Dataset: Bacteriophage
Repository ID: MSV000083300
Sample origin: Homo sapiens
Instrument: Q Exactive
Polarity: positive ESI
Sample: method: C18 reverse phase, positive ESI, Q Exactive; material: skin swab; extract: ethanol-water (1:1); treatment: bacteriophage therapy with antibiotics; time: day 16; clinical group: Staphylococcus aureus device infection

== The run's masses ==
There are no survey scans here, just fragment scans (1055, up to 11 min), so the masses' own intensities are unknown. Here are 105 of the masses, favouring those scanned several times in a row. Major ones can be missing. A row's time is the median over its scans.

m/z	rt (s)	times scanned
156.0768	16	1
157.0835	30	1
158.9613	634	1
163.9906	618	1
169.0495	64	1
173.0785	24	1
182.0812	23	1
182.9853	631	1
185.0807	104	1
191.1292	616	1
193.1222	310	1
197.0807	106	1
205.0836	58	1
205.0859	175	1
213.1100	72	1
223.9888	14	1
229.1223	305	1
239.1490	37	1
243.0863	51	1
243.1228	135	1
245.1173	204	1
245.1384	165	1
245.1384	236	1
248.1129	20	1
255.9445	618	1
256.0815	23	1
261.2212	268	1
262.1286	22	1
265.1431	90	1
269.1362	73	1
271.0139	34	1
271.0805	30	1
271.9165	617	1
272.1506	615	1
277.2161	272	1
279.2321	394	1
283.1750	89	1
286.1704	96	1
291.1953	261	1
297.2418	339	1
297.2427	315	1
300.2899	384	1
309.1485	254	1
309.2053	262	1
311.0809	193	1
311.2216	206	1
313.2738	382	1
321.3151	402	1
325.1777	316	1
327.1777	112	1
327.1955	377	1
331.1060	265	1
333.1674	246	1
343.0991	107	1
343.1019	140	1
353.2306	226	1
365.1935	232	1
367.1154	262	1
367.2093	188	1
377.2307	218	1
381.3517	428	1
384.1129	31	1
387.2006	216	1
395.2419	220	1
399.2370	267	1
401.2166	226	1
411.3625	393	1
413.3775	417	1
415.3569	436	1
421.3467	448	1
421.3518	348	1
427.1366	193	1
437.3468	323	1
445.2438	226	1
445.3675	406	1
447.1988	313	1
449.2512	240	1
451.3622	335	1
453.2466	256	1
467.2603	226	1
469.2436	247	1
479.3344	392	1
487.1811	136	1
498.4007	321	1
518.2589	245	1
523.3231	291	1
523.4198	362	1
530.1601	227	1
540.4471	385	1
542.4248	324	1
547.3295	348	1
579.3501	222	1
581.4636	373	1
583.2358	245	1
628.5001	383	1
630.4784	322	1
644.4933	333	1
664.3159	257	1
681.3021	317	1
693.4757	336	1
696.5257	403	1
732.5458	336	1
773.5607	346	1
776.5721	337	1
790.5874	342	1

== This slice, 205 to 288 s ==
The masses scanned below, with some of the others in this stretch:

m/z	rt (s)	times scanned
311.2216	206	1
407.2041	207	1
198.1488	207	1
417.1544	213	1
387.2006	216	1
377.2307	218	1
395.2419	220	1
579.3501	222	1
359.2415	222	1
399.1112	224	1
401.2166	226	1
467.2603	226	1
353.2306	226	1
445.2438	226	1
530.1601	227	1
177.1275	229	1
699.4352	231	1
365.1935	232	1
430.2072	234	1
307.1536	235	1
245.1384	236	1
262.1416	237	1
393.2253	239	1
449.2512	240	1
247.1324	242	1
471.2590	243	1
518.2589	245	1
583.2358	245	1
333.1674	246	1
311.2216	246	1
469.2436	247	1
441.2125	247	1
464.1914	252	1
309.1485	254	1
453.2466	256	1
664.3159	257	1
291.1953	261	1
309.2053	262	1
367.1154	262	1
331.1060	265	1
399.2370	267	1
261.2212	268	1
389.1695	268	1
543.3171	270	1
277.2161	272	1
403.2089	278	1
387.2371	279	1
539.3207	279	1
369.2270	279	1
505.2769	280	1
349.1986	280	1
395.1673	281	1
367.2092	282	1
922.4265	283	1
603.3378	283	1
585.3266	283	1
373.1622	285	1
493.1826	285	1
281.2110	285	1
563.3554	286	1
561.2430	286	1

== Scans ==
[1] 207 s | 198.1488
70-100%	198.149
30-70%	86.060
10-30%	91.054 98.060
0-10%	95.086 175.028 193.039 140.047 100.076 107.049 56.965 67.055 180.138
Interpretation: Composition C11H20NO2+; not identified further.
Peak assignments: 67.055 C5H7+ (loss of C6H13NO2); 86.060 C4H8NO+ (loss of C7H12O); 91.054 C7H7+; 95.086 C7H11+ (loss of C4H9NO2); 98.060 C5H8NO+ (loss of C6H12O); 100.076 C5H10NO+ (loss of C6H10O); 107.049 C7H7O+; 198.149 precursor

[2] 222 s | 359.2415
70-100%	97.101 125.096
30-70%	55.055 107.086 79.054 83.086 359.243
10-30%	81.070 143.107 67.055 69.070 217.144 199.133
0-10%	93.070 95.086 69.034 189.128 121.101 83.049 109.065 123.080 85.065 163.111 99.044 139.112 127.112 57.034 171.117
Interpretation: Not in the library, but it fragments like Bonactin (CCC(O)CC1CCC(C(C)C(=O)OC(C)CC2CCC(C(C)C(=O)O)O2)O1) offset by -42.0106 = -C2H2O. 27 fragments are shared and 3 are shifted. Ion C19H35O6+, neutral C19H34O6. The scaffold is a hypothesis.
Peak assignments: 55.055 C4H7+; 57.034 C3H5O+; 67.055 C5H7+; 69.034 C4H5O+; 69.070 C5H9+; 79.054 C6H7+; 81.070 C6H9+; 83.049 C5H7O+; 83.086 C6H11+; 85.065 C5H9O+; 93.070 C7H9+; 95.086 C7H11+; 97.101 C7H13+; 99.044 C5H7O2+; 107.086 C8H11+; 109.065 C7H9O+; 121.101 C9H13+; 123.080 C8H11O+; 125.096 C8H13O+; 139.112 C9H15O+; 143.107 C8H15O2+; 163.111 C11H15O+; 199.133 C11H19O3+ (loss of C8H16O3); 359.243 precursor

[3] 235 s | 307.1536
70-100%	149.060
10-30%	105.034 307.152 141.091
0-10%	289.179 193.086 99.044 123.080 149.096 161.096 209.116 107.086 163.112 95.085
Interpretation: Composition C17H23O5+; not identified further. May be an in-source fragment.
Peak assignments: 99.044 C5H7O2+; 105.034 C7H5O+; 123.080 C8H11O+ (loss of C9H12O4); 141.091 C8H13O2+ (loss of C9H10O3); 149.060 C9H9O2+ (loss of C8H14O3); 193.086 C11H13O3+ (loss of C6H10O2); 307.152 precursor

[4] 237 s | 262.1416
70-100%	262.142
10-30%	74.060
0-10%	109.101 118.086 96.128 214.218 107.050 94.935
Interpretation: Best ion formula, uncertain: C13H21NNaO3+.
Peak assignments: 74.060 C3H8NO+ (loss of C10H13NaO2); 109.101 C8H13+ (loss of C5H8NNaO3); 118.086 C5H12NO2+ (loss of C8H9NaO); 262.142 precursor

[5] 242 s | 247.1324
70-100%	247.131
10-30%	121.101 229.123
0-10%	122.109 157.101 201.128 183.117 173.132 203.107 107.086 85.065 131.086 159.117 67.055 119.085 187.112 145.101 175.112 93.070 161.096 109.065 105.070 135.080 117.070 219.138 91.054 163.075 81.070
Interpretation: Tentative: 7alpha-Hydroxydehydrocostus lactone (C15H18O3, [M+H]+), C=C1CCC2(O)C(=C)C(=O)OC2C2C(=C)CCC12, or a close isomer.
Peak assignments: 67.055 C5H7+ (loss of C10H12O3); 81.070 C6H9+ (loss of C9H10O3); 91.054 C7H7+ (loss of C8H12O3); 93.070 C7H9+ (loss of C8H10O3); 105.070 C8H9+ (loss of C7H10O3); 107.086 C8H11+ (loss of C7H8O3); 109.065 C7H9O+ (loss of C8H10O2); 117.070 C9H9+ (loss of C6H10O3); 119.085 C9H11+ (loss of C6H8O3); 121.101 C9H13+ (loss of C6H6O3); 131.086 C10H11+ (loss of C5H8O3); 135.080 C9H11O+ (loss of C6H8O2); 145.101 C11H13+ (loss of C4H6O3); 157.101 C12H13+ (loss of C3H6O3); 159.117 C12H15+ (loss of C3H4O3); 173.132 C13H17+ (loss of C2H2O3); 175.112 C12H15O+ (loss of C3H4O2); 183.117 C14H15+ (loss of CH2O2 + H2O); 187.112 C13H15O+ (loss of C2H4O2); 201.128 C14H17O+ (loss of CH2O2); 219.138 C14H19O2+ (loss of CO); 229.123 C15H17O2+ (loss of H2O); 247.131 precursor

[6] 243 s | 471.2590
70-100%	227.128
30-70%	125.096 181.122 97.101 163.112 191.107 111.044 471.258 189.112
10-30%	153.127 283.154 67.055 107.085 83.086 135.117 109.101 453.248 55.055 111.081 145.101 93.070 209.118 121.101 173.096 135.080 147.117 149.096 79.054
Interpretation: Best ion formula, uncertain: C24H39O9+.
Peak assignments: 55.055 C4H7+; 67.055 C5H7+; 79.054 C6H7+; 83.086 C6H11+; 93.070 C7H9+; 97.101 C7H13+; 107.085 C8H11+; 109.101 C8H13+; 111.044 C6H7O2+; 111.081 C7H11O+; 121.101 C9H13+; 125.096 C8H13O+; 135.080 C9H11O+; 135.117 C10H15+; 145.101 C11H13+; 147.117 C11H15+; 149.096 C10H13O+; 153.127 C10H17O+; 163.112 C11H15O+; 173.096 C12H13O+; 181.122 C11H17O2+; 189.112 C9H17O4+; 191.107 C12H15O2+; 209.118 C12H17O3+; 227.128 C12H19O4+; 283.154 C15H23O5+ (loss of C9H16O4); 453.248 C24H37O8+ (loss of H2O); 471.258 precursor

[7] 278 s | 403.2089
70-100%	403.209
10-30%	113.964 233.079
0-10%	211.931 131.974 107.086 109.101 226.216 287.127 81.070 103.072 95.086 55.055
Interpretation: Best ion formula, uncertain: C21H32NaO6+. This scan alone may not settle the call.

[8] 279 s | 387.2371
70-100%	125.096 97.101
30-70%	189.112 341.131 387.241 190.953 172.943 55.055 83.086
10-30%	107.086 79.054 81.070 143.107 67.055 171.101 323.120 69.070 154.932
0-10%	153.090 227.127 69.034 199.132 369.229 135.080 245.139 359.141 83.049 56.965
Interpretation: Composition C20H35O7+; not identified further. This scan alone may not settle the call.
Peak assignments: 55.055 C4H7+; 67.055 C5H7+; 69.034 C4H5O+; 69.070 C5H9+; 79.054 C6H7+; 81.070 C6H9+; 83.049 C5H7O+; 83.086 C6H11+; 97.101 C7H13+; 107.086 C8H11+; 125.096 C8H13O+; 135.080 C9H11O+; 143.107 C8H15O2+; 153.090 C9H13O2+; 171.101 C9H15O3+; 189.112 C9H17O4+ (loss of C11H18O3); 199.132 C11H19O3+ (loss of C9H16O4); 227.127 C12H19O4+ (loss of C8H16O3); 245.139 C12H21O5+ (loss of C8H14O2); 387.241 precursor

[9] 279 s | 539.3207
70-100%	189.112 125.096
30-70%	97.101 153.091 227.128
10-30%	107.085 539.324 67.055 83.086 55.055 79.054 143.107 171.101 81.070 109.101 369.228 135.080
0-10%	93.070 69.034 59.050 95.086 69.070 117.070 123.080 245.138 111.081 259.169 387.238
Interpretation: Best ion formula, uncertain: C29H47O9+. This ion alone may not settle the call.
Peak assignments: 55.055 C4H7+; 59.050 C3H7O+; 67.055 C5H7+; 69.034 C4H5O+; 69.070 C5H9+; 79.054 C6H7+; 81.070 C6H9+; 83.086 C6H11+; 93.070 C7H9+; 95.086 C7H11+; 97.101 C7H13+; 107.085 C8H11+; 109.101 C8H13+; 111.081 C7H11O+; 117.070 C9H9+; 123.080 C8H11O+; 125.096 C8H13O+; 135.080 C9H11O+; 143.107 C8H15O2+; 153.091 C9H13O2+; 171.101 C9H15O3+; 189.112 C9H17O4+; 227.128 C12H19O4+; 245.138 C12H21O5+; 259.169 C17H23O2+; 369.228 C20H33O6+ (loss of C9H14O3); 387.238 C20H35O7+ (loss of C9H12O2); 539.324 precursor

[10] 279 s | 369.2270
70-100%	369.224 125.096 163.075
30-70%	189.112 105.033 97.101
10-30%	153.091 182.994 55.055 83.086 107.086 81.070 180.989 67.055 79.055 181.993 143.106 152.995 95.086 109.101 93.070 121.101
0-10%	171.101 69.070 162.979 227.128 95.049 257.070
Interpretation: Formula candidates: C20H33O6+ 0.60. Under C20H33O6+: peaks explained: 227.128 C12H19O4+, 189.112 C9H17O4+, 171.101 C9H15O3+, 163.075 C10H11O2+, 153.091 C9H13O2+, 143.106 C8H15O2+, 125.096 C8H13O+, 121.101 C9H13+, 109.101 C8H13+, 107.086 C8H11+, 105.033 C7H5O+, 97.101 C7H13+, 95.086 C7H11+, 95.049 C6H7O+, 93.070 C7H9+, 83.086 C6H11+, 81.070 C6H9+, 79.055 C6H7+, 69.070 C5H9+, 67.055 C5H7+, 55.055 C4H7+. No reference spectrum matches.

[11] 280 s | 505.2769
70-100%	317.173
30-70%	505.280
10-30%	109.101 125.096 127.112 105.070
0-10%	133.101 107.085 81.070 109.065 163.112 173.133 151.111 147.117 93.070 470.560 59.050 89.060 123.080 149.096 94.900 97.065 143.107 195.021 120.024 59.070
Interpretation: Ion C26H42NaO8+, likely [M+Na]+ of C26H42O8; structure open.
Peak assignments: 59.050 C3H7O+; 81.070 C6H9+; 89.060 C4H9O2+; 93.070 C7H9+; 97.065 C6H9O+; 105.070 C8H9+; 107.085 C8H11+; 109.065 C7H9O+; 109.101 C8H13+; 123.080 C8H11O+; 125.096 C8H13O+; 127.112 C8H15O+; 133.101 C10H13+; 143.107 C8H15O2+; 147.117 C11H15+; 149.096 C10H13O+; 151.111 C10H15O+; 163.112 C11H15O+; 173.133 C13H17+; 317.173 C17H26NaO4+ (loss of C9H16O4); 505.280 precursor

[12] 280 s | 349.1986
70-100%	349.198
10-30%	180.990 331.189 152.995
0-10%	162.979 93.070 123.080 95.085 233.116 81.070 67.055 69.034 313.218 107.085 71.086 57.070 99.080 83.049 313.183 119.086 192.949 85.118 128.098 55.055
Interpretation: Ion C18H30NaO5+, likely [M+Na]+ of C18H30O5; structure open.
Peak assignments: 55.055 C4H7+; 57.070 C4H9+; 67.055 C5H7+; 69.034 C4H5O+; 71.086 C5H11+; 81.070 C6H9+; 83.049 C5H7O+; 93.070 C7H9+; 95.085 C7H11+; 99.080 C6H11O+; 107.085 C8H11+; 119.086 C9H11+; 123.080 C8H11O+; 331.189 C18H28NaO4+ (loss of H2O); 349.198 precursor

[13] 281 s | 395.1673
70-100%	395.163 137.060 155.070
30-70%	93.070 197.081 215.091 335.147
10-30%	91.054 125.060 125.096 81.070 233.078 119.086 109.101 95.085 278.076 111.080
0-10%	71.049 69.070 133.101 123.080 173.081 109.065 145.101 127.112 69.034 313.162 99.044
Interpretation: Mass differences fit C2H4O2 to 335.147. Fragments with one fitting formula: 173.081 C8H13O4+, 155.070 C8H11O3+, 145.101 C11H13+, 133.101 C10H13+, 127.112 C8H15O+, 125.096 C8H13O+, 125.060 C7H9O2+, 123.080 C8H11O+, 111.080 C7H11O+, 109.101 C8H13+, 109.065 C7H9O+, 99.044 C5H7O2+, 95.085 C7H11+, 93.070 C7H9+, 91.054 C7H7+, 81.070 C6H9+, 71.049 C4H7O+, 69.070 C5H9+, 69.034 C4H5O+. Formula candidates: C18H28NaO8+ 0.22. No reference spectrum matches.

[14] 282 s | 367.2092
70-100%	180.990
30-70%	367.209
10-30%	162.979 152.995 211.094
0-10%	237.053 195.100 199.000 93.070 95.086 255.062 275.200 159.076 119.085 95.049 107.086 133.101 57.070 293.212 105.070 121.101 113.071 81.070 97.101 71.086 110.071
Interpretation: Best ion formula, uncertain: C18H32NaO6+.

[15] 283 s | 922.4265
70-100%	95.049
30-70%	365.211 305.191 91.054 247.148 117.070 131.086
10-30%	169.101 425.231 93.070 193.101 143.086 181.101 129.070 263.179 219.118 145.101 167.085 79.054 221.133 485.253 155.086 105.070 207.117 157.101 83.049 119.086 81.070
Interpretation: Fragments with one fitting formula: 169.101 C13H13+, 157.101 C12H13+, 155.086 C12H11+, 145.101 C11H13+, 143.086 C11H11+, 131.086 C10H11+, 129.070 C10H9+, 119.086 C9H11+, 117.070 C9H9+, 105.070 C8H9+, 95.049 C6H7O+, 93.070 C7H9+, 91.054 C7H7+, 83.049 C5H7O+, 81.070 C6H9+, 79.054 C6H7+. Formula: undetermined. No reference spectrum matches.

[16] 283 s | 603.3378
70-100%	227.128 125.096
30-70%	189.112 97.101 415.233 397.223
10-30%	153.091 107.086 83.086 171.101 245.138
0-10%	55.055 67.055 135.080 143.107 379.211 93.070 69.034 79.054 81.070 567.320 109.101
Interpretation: Best ion formula, uncertain: C30H51O12+.
Peak assignments: 55.055 C4H7+; 67.055 C5H7+; 69.034 C4H5O+; 79.054 C6H7+; 81.070 C6H9+; 83.086 C6H11+; 93.070 C7H9+; 97.101 C7H13+; 107.086 C8H11+; 125.096 C8H13O+; 135.080 C9H11O+; 143.107 C8H15O2+; 153.091 C9H13O2+; 171.101 C9H15O3+; 189.112 C9H17O4+; 227.128 C12H19O4+; 245.138 C12H21O5+; 379.211 C21H31O6+; 397.223 C21H33O7+; 415.233 C21H35O8+ (loss of C9H16O4)

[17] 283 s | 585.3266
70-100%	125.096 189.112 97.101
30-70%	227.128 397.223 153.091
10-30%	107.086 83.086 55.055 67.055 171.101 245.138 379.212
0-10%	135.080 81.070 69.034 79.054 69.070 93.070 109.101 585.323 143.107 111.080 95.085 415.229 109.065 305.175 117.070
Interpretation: Best ion formula, uncertain: C30H49O11+.
Peak assignments: 55.055 C4H7+; 67.055 C5H7+; 69.034 C4H5O+; 69.070 C5H9+; 79.054 C6H7+; 81.070 C6H9+; 83.086 C6H11+; 93.070 C7H9+; 97.101 C7H13+; 107.086 C8H11+; 109.101 C8H13+; 125.096 C8H13O+; 135.080 C9H11O+; 143.107 C8H15O2+; 153.091 C9H13O2+; 171.101 C9H15O3+; 189.112 C9H17O4+; 227.128 C12H19O4+; 245.138 C12H21O5+; 379.212 C21H31O6+; 397.223 C21H33O7+ (loss of C9H16O4); 585.323 precursor

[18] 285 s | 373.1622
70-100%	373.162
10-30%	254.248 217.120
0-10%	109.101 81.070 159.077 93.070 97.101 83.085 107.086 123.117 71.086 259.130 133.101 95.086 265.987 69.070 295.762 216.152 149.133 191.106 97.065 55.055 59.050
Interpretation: Best ion formula, uncertain: C19H26NaO6+.
Peak assignments: 55.055 C4H7+; 59.050 C3H7O+; 69.070 C5H9+; 71.086 C5H11+; 81.070 C6H9+; 83.085 C6H11+; 93.070 C7H9+; 95.086 C7H11+; 97.065 C6H9O+; 97.101 C7H13+; 107.086 C8H11+; 109.101 C8H13+; 123.117 C9H15+; 133.101 C10H13+; 149.133 C11H17+; 191.106 C12H15O2+ (loss of C7H11NaO4); 216.152 C15H20O+•; 217.120 C12H18NaO2+ (loss of C7H8O4); 259.130 C14H20NaO3+ (loss of C5H6O3); 373.162 precursor

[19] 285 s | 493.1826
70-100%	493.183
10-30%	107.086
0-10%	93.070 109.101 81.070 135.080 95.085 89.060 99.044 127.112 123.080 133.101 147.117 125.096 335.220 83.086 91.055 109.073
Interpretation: Best ion formula, uncertain: C26H30NaO8+. This scan alone may not settle the call.
Peak assignments: 81.070 C6H9+; 83.086 C6H11+; 89.060 C4H9O2+; 91.055 C7H7+; 93.070 C7H9+; 95.085 C7H11+; 99.044 C5H7O2+; 107.086 C8H11+; 109.101 C8H13+; 123.080 C8H11O+; 125.096 C8H13O+; 127.112 C8H15O+; 133.101 C10H13+; 135.080 C9H11O+; 147.117 C11H15+; 493.183 precursor

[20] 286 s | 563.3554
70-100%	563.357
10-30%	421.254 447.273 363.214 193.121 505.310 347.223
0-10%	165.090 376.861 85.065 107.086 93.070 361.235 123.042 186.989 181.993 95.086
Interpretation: Best ion formula, uncertain: C30H52NaO8+.

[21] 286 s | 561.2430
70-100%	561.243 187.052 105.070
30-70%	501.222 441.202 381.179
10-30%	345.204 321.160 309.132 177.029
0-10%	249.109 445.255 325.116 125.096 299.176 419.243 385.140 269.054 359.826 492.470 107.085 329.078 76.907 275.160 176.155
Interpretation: Mass differences fit C2H4O2 to 501.222, C6H12O6 to 381.179. Fragments with one fitting formula: 125.096 C8H13O+, 105.070 C8H9+. Formula: undetermined. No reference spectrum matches.

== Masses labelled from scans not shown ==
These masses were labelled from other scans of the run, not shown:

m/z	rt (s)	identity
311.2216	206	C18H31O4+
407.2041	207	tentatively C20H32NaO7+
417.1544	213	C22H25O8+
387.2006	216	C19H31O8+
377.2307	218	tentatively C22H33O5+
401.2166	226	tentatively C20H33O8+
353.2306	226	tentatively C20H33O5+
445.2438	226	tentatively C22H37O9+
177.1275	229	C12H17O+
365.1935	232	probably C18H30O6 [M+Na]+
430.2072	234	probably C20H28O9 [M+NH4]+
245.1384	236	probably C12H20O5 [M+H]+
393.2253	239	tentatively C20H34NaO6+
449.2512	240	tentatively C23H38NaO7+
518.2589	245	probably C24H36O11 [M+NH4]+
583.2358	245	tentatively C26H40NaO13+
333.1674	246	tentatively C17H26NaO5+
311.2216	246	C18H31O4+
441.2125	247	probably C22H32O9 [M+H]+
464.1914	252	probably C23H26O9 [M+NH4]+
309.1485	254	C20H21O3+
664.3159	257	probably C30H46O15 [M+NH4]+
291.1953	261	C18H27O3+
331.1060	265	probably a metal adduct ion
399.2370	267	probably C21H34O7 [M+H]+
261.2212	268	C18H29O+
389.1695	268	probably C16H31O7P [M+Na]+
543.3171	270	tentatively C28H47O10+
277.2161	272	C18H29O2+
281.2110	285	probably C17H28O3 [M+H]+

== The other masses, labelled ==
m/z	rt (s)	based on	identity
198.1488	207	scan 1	C11H20NO2+
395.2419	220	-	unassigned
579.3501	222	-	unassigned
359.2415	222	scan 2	C19H35O6+
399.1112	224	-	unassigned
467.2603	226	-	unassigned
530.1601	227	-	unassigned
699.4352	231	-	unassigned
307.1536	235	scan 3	probably C17H23O5+
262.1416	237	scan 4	tentatively C13H21NNaO3+
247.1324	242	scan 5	tentatively 7alpha-Hydroxydehydrocostus lactone or an isomer, C15H18O3 [M+H]+
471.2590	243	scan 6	tentatively C24H39O9+
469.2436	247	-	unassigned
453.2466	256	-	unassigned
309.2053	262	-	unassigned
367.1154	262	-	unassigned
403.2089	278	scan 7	tentatively C21H32NaO6+
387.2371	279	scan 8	probably C20H35O7+
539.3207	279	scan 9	tentatively C29H47O9+
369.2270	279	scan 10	unassigned
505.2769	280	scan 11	probably C26H42O8 [M+Na]+
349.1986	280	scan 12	probably C18H30O5 [M+Na]+
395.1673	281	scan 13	unassigned
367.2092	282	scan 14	tentatively C18H32NaO6+
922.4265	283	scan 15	unassigned
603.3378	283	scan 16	tentatively C30H51O12+
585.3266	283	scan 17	tentatively C30H49O11+
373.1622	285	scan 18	tentatively C19H26NaO6+
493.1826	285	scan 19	tentatively C26H30NaO8+
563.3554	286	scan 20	tentatively C30H52NaO8+
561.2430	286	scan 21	unassigned